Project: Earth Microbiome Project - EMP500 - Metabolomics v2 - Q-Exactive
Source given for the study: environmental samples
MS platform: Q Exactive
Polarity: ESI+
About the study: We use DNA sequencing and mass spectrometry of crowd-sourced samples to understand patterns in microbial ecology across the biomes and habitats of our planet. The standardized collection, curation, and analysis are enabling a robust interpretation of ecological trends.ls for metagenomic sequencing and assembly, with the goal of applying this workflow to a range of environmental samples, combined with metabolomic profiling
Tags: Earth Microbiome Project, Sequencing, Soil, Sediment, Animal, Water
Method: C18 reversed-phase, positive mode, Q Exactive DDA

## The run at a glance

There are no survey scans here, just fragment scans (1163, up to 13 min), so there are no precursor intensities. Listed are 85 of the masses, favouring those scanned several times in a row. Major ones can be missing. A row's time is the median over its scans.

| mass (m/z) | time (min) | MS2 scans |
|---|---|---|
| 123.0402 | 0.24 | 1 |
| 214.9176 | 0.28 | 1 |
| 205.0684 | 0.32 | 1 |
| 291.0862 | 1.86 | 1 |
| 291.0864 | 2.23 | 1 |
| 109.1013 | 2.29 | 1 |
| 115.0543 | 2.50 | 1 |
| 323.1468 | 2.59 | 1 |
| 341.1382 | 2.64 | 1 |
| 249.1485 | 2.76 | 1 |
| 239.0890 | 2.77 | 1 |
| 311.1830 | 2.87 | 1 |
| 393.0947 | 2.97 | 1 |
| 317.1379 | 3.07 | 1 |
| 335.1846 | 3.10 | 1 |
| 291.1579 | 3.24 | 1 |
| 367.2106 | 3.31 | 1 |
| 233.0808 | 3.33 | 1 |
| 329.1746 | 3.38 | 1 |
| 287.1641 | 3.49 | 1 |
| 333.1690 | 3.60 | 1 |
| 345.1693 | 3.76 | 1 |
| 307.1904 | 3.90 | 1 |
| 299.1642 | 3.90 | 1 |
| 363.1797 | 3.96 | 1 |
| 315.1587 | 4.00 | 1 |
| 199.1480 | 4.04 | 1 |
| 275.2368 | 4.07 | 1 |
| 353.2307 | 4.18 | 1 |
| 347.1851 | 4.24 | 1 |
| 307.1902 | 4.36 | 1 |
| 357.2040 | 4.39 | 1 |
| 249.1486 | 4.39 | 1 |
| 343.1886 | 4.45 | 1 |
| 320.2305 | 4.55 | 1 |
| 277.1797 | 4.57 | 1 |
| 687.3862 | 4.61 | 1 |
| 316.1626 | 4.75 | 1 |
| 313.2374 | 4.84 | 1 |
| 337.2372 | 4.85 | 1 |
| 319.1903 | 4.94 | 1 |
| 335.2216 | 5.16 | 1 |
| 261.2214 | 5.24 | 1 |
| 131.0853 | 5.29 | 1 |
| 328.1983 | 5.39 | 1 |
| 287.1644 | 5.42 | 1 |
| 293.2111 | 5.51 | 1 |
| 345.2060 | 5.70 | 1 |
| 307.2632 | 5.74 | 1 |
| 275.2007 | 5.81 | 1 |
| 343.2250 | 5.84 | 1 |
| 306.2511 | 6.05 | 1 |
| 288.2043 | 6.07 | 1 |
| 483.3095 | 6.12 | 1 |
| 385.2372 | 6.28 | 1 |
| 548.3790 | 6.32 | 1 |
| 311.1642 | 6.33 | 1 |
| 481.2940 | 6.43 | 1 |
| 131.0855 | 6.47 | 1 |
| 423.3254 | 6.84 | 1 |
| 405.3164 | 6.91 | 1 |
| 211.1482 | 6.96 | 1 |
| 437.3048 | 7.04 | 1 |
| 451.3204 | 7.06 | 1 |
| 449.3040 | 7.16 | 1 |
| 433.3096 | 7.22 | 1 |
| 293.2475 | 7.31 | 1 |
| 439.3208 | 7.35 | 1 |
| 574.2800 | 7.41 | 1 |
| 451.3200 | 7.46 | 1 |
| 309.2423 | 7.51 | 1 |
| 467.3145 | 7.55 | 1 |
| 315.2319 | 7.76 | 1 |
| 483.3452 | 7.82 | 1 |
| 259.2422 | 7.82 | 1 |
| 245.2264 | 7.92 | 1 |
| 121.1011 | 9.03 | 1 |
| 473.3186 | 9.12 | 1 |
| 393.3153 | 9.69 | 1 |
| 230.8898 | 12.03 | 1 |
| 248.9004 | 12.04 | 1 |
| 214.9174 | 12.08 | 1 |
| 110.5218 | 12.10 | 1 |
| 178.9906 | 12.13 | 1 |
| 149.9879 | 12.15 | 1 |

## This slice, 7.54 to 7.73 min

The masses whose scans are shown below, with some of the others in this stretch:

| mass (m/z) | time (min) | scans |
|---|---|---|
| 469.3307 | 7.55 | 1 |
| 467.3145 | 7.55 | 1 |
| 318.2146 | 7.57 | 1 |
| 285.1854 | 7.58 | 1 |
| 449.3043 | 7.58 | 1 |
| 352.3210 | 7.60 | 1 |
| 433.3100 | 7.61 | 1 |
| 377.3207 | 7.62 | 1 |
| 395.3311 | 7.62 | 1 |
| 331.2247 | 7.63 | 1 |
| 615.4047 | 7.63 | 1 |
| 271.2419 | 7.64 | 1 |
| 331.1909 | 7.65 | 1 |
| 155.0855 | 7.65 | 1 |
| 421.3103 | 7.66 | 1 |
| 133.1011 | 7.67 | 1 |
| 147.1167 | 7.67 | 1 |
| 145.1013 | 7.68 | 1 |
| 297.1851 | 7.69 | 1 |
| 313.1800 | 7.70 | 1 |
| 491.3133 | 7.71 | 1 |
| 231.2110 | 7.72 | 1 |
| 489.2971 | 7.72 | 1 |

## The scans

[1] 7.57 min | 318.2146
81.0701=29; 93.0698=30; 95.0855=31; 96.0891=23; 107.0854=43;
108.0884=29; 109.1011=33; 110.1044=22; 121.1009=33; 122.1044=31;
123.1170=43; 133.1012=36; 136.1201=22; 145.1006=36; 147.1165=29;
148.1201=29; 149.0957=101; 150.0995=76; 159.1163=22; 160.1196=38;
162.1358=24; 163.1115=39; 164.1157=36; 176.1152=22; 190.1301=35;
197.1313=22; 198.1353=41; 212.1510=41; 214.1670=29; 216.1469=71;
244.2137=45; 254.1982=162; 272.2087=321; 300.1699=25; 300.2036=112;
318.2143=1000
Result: Tentative composition C20H29O3+. What was isolated is the M+1 isotope of that ion.

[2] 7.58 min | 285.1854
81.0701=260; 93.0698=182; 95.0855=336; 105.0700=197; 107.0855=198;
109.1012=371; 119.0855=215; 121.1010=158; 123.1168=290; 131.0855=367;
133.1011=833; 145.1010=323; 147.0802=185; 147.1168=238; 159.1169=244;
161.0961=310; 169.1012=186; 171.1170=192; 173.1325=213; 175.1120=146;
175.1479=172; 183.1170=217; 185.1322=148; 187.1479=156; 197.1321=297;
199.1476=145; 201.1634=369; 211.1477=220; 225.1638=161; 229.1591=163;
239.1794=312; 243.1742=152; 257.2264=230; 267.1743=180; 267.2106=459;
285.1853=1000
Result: Composition C19H25O2+; not identified further.
Fragment ions:
- 285.1853 = precursor
- 267.1743 = C19H23O+ (loss of H2O)
- 243.1742 = C17H23O+ (loss of C2H2O)
- 239.1794 = C18H23+ (loss of CH2O2)
- 229.1591 = C16H21O+ (loss of C3H4O)
- 225.1638 = C17H21+ (loss of C2H4O2)
- 211.1477 = C16H19+ (loss of C3H6O2)
- 201.1634 = C15H21+ (loss of C4H4O2)
- 199.1476 = C15H19+ (loss of C4H6O2)
- 197.1321 = C15H17+ (loss of C4H8O2)
- 187.1479 = C14H19+ (loss of C5H6O2)
- 185.1322 = C14H17+
- 183.1170 = C14H15+
- 175.1479 = C13H19+
- 175.1120 = C12H15O+
- 169.1012 = C13H13+
- 161.0961 = C11H13O+
- 147.0802 = C10H11O+
- 123.1168 = C9H15+
- 119.0855 = C9H11+
- 109.1012 = C8H13+
- 107.0855 = C8H11+
- 105.0700 = C8H9+
- 95.0855 = C7H11+
- 93.0698 = C7H9+
- 81.0701 = C6H9+

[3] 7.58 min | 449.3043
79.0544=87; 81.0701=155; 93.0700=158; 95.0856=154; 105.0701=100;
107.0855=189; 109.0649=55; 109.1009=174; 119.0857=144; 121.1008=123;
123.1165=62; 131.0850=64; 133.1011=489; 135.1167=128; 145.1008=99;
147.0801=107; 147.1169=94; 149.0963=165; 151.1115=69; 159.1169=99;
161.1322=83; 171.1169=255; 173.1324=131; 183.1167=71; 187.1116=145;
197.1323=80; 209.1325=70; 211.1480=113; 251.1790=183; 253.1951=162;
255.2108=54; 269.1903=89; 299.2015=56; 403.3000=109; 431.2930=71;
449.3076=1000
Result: Composition C30H41O3+; not identified further.
Fragment ions:
- 449.3076 = precursor
- 403.3000 = C29H39O+ (loss of CH2O2)
- 299.2015 = C20H27O2+
- 269.1903 = C19H25O+
- 255.2108 = C19H27+
- 253.1951 = C19H25+
- 251.1790 = C19H23+
- 211.1480 = C16H19+
- 209.1325 = C16H17+
- 197.1323 = C15H17+
- 187.1116 = C13H15O+
- 183.1167 = C14H15+
- 161.1322 = C12H17+
- 151.1115 = C10H15O+
- 149.0963 = C10H13O+
- 147.0801 = C10H11O+
- 123.1165 = C9H15+
- 119.0857 = C9H11+
- 109.1009 = C8H13+
- 109.0649 = C7H9O+
- 107.0855 = C8H11+
- 105.0701 = C8H9+
- 95.0856 = C7H11+
- 93.0700 = C7H9+
- 81.0701 = C6H9+
- 79.0544 = C6H7+

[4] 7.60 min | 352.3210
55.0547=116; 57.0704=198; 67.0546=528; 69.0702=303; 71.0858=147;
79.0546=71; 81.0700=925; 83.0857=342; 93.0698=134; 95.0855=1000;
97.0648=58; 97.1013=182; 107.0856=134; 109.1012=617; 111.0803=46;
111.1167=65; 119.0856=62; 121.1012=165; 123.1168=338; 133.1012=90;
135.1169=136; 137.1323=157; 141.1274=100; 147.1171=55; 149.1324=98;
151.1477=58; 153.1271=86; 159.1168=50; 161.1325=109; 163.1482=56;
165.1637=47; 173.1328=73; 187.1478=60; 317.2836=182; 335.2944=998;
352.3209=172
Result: A weak lead: FA 22:3, C22H38O2, [M+NH4]+.
Fragment ions:
- 352.3209 = precursor
- 335.2944 = C22H39O2+ (loss of NH3)
- 317.2836 = C22H37O+ (loss of H2O + NH3)
- 187.1478 = C14H19+
- 165.1637 = C12H21+
- 163.1482 = C12H19+
- 161.1325 = C12H17+
- 153.1271 = C10H17O+
- 151.1477 = C11H19+
- 149.1324 = C11H17+
- 141.1274 = C9H17O+
- 137.1323 = C10H17+
- 123.1168 = C9H15+
- 119.0856 = C9H11+
- 111.1167 = C8H15+
- 111.0803 = C7H11O+
- 109.1012 = C8H13+
- 107.0856 = C8H11+
- 97.1013 = C7H13+
- 97.0648 = C6H9O+
- 95.0855 = C7H11+
- 93.0698 = C7H9+
- 83.0857 = C6H11+
- 81.0700 = C6H9+
- 79.0546 = C6H7+
- 71.0858 = C5H11+
- 69.0702 = C5H9+
- 67.0546 = C5H7+
- 57.0704 = C4H9+
- 55.0547 = C4H7+

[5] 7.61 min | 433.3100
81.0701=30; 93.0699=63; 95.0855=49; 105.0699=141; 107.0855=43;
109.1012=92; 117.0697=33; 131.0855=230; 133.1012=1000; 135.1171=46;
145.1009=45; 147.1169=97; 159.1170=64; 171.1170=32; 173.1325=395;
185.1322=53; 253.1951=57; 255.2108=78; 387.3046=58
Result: Composition C30H41O2+; not identified further.
Fragment ions:
- 387.3046 = C29H39+ (loss of CH2O2)
- 255.2108 = C19H27+
- 253.1951 = C19H25+
- 185.1322 = C14H17+
- 109.1012 = C8H13+
- 107.0855 = C8H11+
- 105.0699 = C8H9+
- 95.0855 = C7H11+
- 93.0699 = C7H9+

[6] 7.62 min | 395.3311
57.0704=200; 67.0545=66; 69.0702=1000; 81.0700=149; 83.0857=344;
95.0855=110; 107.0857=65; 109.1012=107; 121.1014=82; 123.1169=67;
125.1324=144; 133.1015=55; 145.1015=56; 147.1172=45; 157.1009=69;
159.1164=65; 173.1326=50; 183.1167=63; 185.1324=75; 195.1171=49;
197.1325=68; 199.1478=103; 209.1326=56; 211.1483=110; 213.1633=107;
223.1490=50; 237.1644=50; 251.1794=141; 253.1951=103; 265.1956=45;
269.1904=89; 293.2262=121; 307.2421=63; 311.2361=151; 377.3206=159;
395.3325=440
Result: C28H43O+; most likely C28H42O as [M+H]+. No structure assigned.
Candidates, with the chance of each:
- CC(C)C(C)C=CC(C)C1CC=C2C3=C(CCC21C)C1(C)CCC(O)CC1=CC3 as [M+H]+ (22%)
- Cerevisterol, CC(C)C(C)C=CC(C)C1CCC2C3=CC(O)C4(O)CC(O)CCC4(C)C3CCC21C as [M+H-2H2O]+ (14%)
- other (64%)
Fragment ions:
- 395.3325 = precursor
- 377.3206 = C28H41+ (loss of H2O)
- 311.2361 = C22H31O+ (loss of C6H12)
- 307.2421 = C23H31+ (loss of C5H12O)
- 293.2262 = C22H29+
- 269.1904 = C19H25O+
- 265.1956 = C20H25+
- 253.1951 = C19H25+
- 251.1794 = C19H23+
- 237.1644 = C18H21+
- 223.1490 = C17H19+
- 213.1633 = C16H21+
- 211.1483 = C16H19+
- 209.1326 = C16H17+
- 199.1478 = C15H19+
- 197.1325 = C15H17+
- 195.1171 = C15H15+
- 185.1324 = C14H17+
- 183.1167 = C14H15+
- 125.1324 = C9H17+
- 123.1169 = C9H15+
- 109.1012 = C8H13+
- 107.0857 = C8H11+
- 95.0855 = C7H11+
- 83.0857 = C6H11+
- 81.0700 = C6H9+
- 69.0702 = C5H9+
- 67.0545 = C5H7+
- 57.0704 = C4H9+

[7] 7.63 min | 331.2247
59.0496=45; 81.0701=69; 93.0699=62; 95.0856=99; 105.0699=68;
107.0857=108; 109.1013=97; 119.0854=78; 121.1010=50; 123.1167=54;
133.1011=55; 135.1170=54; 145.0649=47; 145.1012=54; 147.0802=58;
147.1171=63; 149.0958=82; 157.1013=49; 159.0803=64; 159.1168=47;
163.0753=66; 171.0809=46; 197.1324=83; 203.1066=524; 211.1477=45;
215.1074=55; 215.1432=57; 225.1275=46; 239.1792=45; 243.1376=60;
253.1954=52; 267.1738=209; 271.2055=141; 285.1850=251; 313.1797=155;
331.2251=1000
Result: Tentative composition C19H32NaO3+. This ion alone may not settle the call.

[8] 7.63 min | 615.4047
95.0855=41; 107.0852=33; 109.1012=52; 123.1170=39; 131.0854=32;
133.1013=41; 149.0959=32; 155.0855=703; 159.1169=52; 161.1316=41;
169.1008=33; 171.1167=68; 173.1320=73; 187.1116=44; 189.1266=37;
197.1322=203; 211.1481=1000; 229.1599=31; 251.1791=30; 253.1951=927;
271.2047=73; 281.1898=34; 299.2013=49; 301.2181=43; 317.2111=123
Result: Ranked ion formulas (unconfirmed): C40H55O5+, score 0.74. Top candidate: [M+H]+ of C40H54O5. If C40H55O5+: assigned ions: 317.2111 C20H29O3+, 299.2013 C20H27O2+, 271.2047 C19H27O+, 253.1951 C19H25+, 211.1481 C16H19+, 197.1322 C15H17+, 187.1116 C13H15O+, 161.1316 C12H17+, 155.0855 C12H11+, 109.1012 C8H13+, 95.0855 C7H11+.

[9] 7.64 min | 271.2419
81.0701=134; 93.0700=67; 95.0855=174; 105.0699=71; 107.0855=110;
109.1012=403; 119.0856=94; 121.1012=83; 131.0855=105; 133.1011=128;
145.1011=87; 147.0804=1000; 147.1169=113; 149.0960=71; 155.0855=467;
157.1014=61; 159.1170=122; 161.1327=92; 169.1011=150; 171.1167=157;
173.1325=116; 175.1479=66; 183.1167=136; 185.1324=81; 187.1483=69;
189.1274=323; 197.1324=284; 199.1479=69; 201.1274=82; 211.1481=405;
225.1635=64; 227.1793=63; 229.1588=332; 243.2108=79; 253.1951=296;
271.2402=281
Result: Composition C20H31+; not identified further. This ion alone may not settle the call.

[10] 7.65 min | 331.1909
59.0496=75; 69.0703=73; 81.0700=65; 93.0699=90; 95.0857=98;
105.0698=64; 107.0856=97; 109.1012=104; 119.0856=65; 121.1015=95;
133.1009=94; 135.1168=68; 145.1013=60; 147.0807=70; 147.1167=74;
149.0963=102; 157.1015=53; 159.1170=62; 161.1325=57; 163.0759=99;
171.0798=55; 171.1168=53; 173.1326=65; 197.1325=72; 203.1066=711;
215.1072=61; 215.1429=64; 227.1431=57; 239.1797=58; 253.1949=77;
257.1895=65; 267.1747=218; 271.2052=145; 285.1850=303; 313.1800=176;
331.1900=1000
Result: Tentative composition C20H27O4+. A better scan would help confirm this.
Candidates for C20H26O4 [M+H]+, with the chance of each:
- Carnosol, CC(C)c1cc2c(c(O)c1O)C13CCCC(C)(C)C1CC2OC3=O (31%)
- other (69%)
Fragment ions:
- 331.1900 = precursor
- 313.1800 = C20H25O3+ (loss of H2O)
- 285.1850 = C19H25O2+ (loss of CH2O2)
- 267.1747 = C19H23O+ (loss of CH2O2 + H2O)
- 257.1895 = C18H25O+ (loss of C2H2O3)
- 253.1949 = C19H25+ (loss of CH2O4)
- 239.1797 = C18H23+ (loss of C2H4O4)
- 227.1431 = C16H19O+
- 215.1429 = C15H19O+
- 215.1072 = C14H15O2+
- 203.1066 = C13H15O2+
- 197.1325 = C15H17+
- 171.0798 = C12H11O+
- 163.0759 = C10H11O2+
- 161.1325 = C12H17+
- 149.0963 = C10H13O+
- 147.0807 = C10H11O+
- 119.0856 = C9H11+
- 109.1012 = C8H13+
- 107.0856 = C8H11+
- 105.0698 = C8H9+
- 95.0857 = C7H11+
- 93.0699 = C7H9+
- 81.0700 = C6H9+
- 69.0703 = C5H9+
- 59.0496 = C3H7O+

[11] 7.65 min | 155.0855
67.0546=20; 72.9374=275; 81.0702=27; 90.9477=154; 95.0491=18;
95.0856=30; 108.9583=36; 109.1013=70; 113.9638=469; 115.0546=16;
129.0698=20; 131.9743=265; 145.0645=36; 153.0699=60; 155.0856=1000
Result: Tentative composition C12H11+. Possibly formed in the source. Much of the strong signal is not assigned to this ion.

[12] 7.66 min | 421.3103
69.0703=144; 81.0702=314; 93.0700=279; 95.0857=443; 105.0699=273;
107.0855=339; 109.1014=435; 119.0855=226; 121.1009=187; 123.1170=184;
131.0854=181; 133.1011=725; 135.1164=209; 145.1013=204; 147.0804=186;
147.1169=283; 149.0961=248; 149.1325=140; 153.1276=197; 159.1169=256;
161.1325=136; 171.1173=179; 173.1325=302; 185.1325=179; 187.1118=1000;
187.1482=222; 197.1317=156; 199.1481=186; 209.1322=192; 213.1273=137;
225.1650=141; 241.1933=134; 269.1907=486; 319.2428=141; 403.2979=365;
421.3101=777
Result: Tentative composition C29H41O2+.
Fragment ions:
- 421.3101 = precursor
- 319.2428 = C24H31+
- 269.1907 = C19H25O+
- 213.1273 = C15H17O+
- 209.1322 = C16H17+
- 199.1481 = C15H19+
- 197.1317 = C15H17+
- 187.1482 = C14H19+
- 187.1118 = C13H15O+
- 185.1325 = C14H17+
- 161.1325 = C12H17+
- 153.1276 = C10H17O+
- 149.1325 = C11H17+
- 149.0961 = C10H13O+
- 147.0804 = C10H11O+
- 123.1170 = C9H15+
- 119.0855 = C9H11+
- 109.1014 = C8H13+
- 107.0855 = C8H11+
- 105.0699 = C8H9+
- 95.0857 = C7H11+
- 93.0700 = C7H9+
- 81.0702 = C6H9+
- 69.0703 = C5H9+

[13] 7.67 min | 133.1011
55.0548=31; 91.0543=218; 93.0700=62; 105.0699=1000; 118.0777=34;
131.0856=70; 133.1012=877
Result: Composition C10H13+; not identified further.
Fragment ions:
- 105.0699 = C8H9+ (loss of C2H4)
- 93.0700 = C7H9+ (loss of C3H4)
- 91.0543 = C7H7+ (loss of C3H6)

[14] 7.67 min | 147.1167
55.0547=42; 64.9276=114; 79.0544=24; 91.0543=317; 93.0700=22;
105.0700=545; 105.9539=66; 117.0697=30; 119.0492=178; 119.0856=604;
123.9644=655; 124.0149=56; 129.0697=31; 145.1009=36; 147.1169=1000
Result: Tentative composition C11H15+.
Fragment ions:
- 119.0856 = C9H11+ (loss of C2H4)
- 117.0697 = C9H9+ (loss of C2H6)
- 105.0700 = C8H9+ (loss of C3H6)
- 91.0543 = C7H7+ (loss of C4H8)
- 55.0547 = C4H7+ (loss of C7H8)

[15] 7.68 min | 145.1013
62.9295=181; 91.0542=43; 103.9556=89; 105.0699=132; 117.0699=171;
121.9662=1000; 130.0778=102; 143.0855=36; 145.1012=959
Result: Composition C11H13+; not identified further.

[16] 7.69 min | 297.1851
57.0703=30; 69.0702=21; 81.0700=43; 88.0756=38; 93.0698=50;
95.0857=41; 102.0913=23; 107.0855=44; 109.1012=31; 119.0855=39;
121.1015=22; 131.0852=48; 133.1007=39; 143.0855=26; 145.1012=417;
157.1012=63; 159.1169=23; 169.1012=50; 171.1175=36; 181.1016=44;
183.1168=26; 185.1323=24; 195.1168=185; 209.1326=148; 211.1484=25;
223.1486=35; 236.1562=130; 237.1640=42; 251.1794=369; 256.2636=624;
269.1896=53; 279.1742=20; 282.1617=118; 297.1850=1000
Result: Composition C20H25O2+; not identified further.
Candidates for C20H28O4 [M+H-2H2O]+, with the chance of each:
- CC(C)(O)c1ccc2c(c1)C(O)CC1C(C)(C(=O)O)CCCC21C (16%)
- other (84%)
Fragment ions:
- 297.1850 = precursor
- 282.1617 = C19H22O2+•
- 269.1896 = C19H25O+ (loss of CO)
- 251.1794 = C19H23+ (loss of CH2O2)
- 237.1640 = C18H21+ (loss of C2H4O2)
- 236.1562 = C18H20+•
- 223.1486 = C17H19+ (loss of C3H6O2)
- 211.1484 = C16H19+ (loss of C4H6O2)
- 209.1326 = C16H17+ (loss of C4H8O2)
- 195.1168 = C15H15+
- 183.1168 = C14H15+
- 181.1016 = C14H13+
- 169.1012 = C13H13+
- 143.0855 = C11H11+
- 119.0855 = C9H11+
- 109.1012 = C8H13+
- 107.0855 = C8H11+
- 95.0857 = C7H11+
- 93.0698 = C7H9+
- 81.0700 = C6H9+
- 57.0703 = C4H9+

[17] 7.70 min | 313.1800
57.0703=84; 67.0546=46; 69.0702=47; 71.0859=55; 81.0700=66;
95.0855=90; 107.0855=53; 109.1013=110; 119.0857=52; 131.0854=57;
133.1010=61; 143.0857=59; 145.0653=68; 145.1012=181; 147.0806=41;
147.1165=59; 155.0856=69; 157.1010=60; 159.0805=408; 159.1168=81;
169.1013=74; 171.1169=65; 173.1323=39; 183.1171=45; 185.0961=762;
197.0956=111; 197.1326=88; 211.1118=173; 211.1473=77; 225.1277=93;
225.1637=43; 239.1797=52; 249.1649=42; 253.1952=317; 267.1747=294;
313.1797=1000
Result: Level 3: related to the [M+H-H2O]+ ion of 7-hydroxy-1,4a-dimethyl-9-oxo-7-propan-2-yl-2,3,4,4b,5,6,10,10a-octahydrophenanthrene-1-carboxylic acid, CC(C)C1(O)C=C2C(=O)CC3C(C)(C(=O)O)CCCC3(C)C2CC1, with -H4 (-4.0313 Da). That gives C20H25O3+. The formula is firmer than the structure.
Fragment ions:
- 313.1797 = precursor
- 267.1747 = C19H23O+ (loss of CH2O2)
- 239.1797 = C18H23+ (loss of C2H2O3)
- 225.1637 = C17H21+ (loss of C3H4O3)
- 225.1277 = C16H17O+ (loss of C4H8O2)
- 211.1473 = C16H19+
- 211.1118 = C15H15O+
- 197.1326 = C15H17+
- 197.0956 = C14H13O+
- 185.0961 = C13H13O+
- 183.1171 = C14H15+
- 169.1013 = C13H13+
- 159.0805 = C11H11O+
- 155.0856 = C12H11+
- 147.0806 = C10H11O+
- 145.0653 = C10H9O+
- 143.0857 = C11H11+
- 119.0857 = C9H11+
- 109.1013 = C8H13+
- 107.0855 = C8H11+
- 95.0855 = C7H11+
- 81.0700 = C6H9+

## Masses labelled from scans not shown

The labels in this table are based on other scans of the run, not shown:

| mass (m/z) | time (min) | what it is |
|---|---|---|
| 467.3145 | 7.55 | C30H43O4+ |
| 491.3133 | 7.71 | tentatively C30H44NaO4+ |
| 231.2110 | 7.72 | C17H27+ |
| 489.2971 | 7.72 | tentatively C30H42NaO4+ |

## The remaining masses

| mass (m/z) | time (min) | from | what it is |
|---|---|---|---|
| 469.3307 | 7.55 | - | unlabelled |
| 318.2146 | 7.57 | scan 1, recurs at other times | perhaps an isotope peak of C20H29O3+ (perhaps background, or a peak's tail) |
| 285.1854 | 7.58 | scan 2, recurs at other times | C19H25O2+ (perhaps background, or a peak's tail) |
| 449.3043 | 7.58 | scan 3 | C30H41O3+ |
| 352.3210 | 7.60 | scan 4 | tentatively FA 22:3, C22H38O2 [M+NH4]+ |
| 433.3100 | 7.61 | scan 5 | C30H41O2+ |
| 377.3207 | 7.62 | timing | probably [M+H-H2O]+ of the molecule that gives 395.3311 (C28H42O) |
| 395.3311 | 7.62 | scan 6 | probably C28H42O [M+H]+ |
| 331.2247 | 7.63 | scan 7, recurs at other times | tentatively C19H32NaO3+ (perhaps background, or a peak's tail) |
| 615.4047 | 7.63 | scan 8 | unlabelled |
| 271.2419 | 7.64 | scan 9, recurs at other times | probably C20H31+ (perhaps background, or a peak's tail) |
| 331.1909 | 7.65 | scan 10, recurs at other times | tentatively C20H27O4+ (perhaps background, or a peak's tail) |
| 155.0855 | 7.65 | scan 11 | tentatively C12H11+ (the spectrum may be mixed) |
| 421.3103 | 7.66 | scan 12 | tentatively C29H41O2+ |
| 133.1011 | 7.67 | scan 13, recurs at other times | C10H13+ (perhaps background, or a peak's tail) |
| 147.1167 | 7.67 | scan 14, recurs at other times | tentatively C11H15+ (perhaps background, or a peak's tail) |
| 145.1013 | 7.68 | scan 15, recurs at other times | probably C11H13+ (perhaps background, or a peak's tail) |
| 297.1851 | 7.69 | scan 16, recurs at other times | C20H25O2+ (perhaps background, or a peak's tail) |
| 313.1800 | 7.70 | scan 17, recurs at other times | C20H25O3+ (perhaps background, or a peak's tail) |

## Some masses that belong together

- At 7.62 min, 2 masses probably come from one molecule, C28H42O: 395.3311 [M+H]+ and 377.3207 [M+H-H2O]+.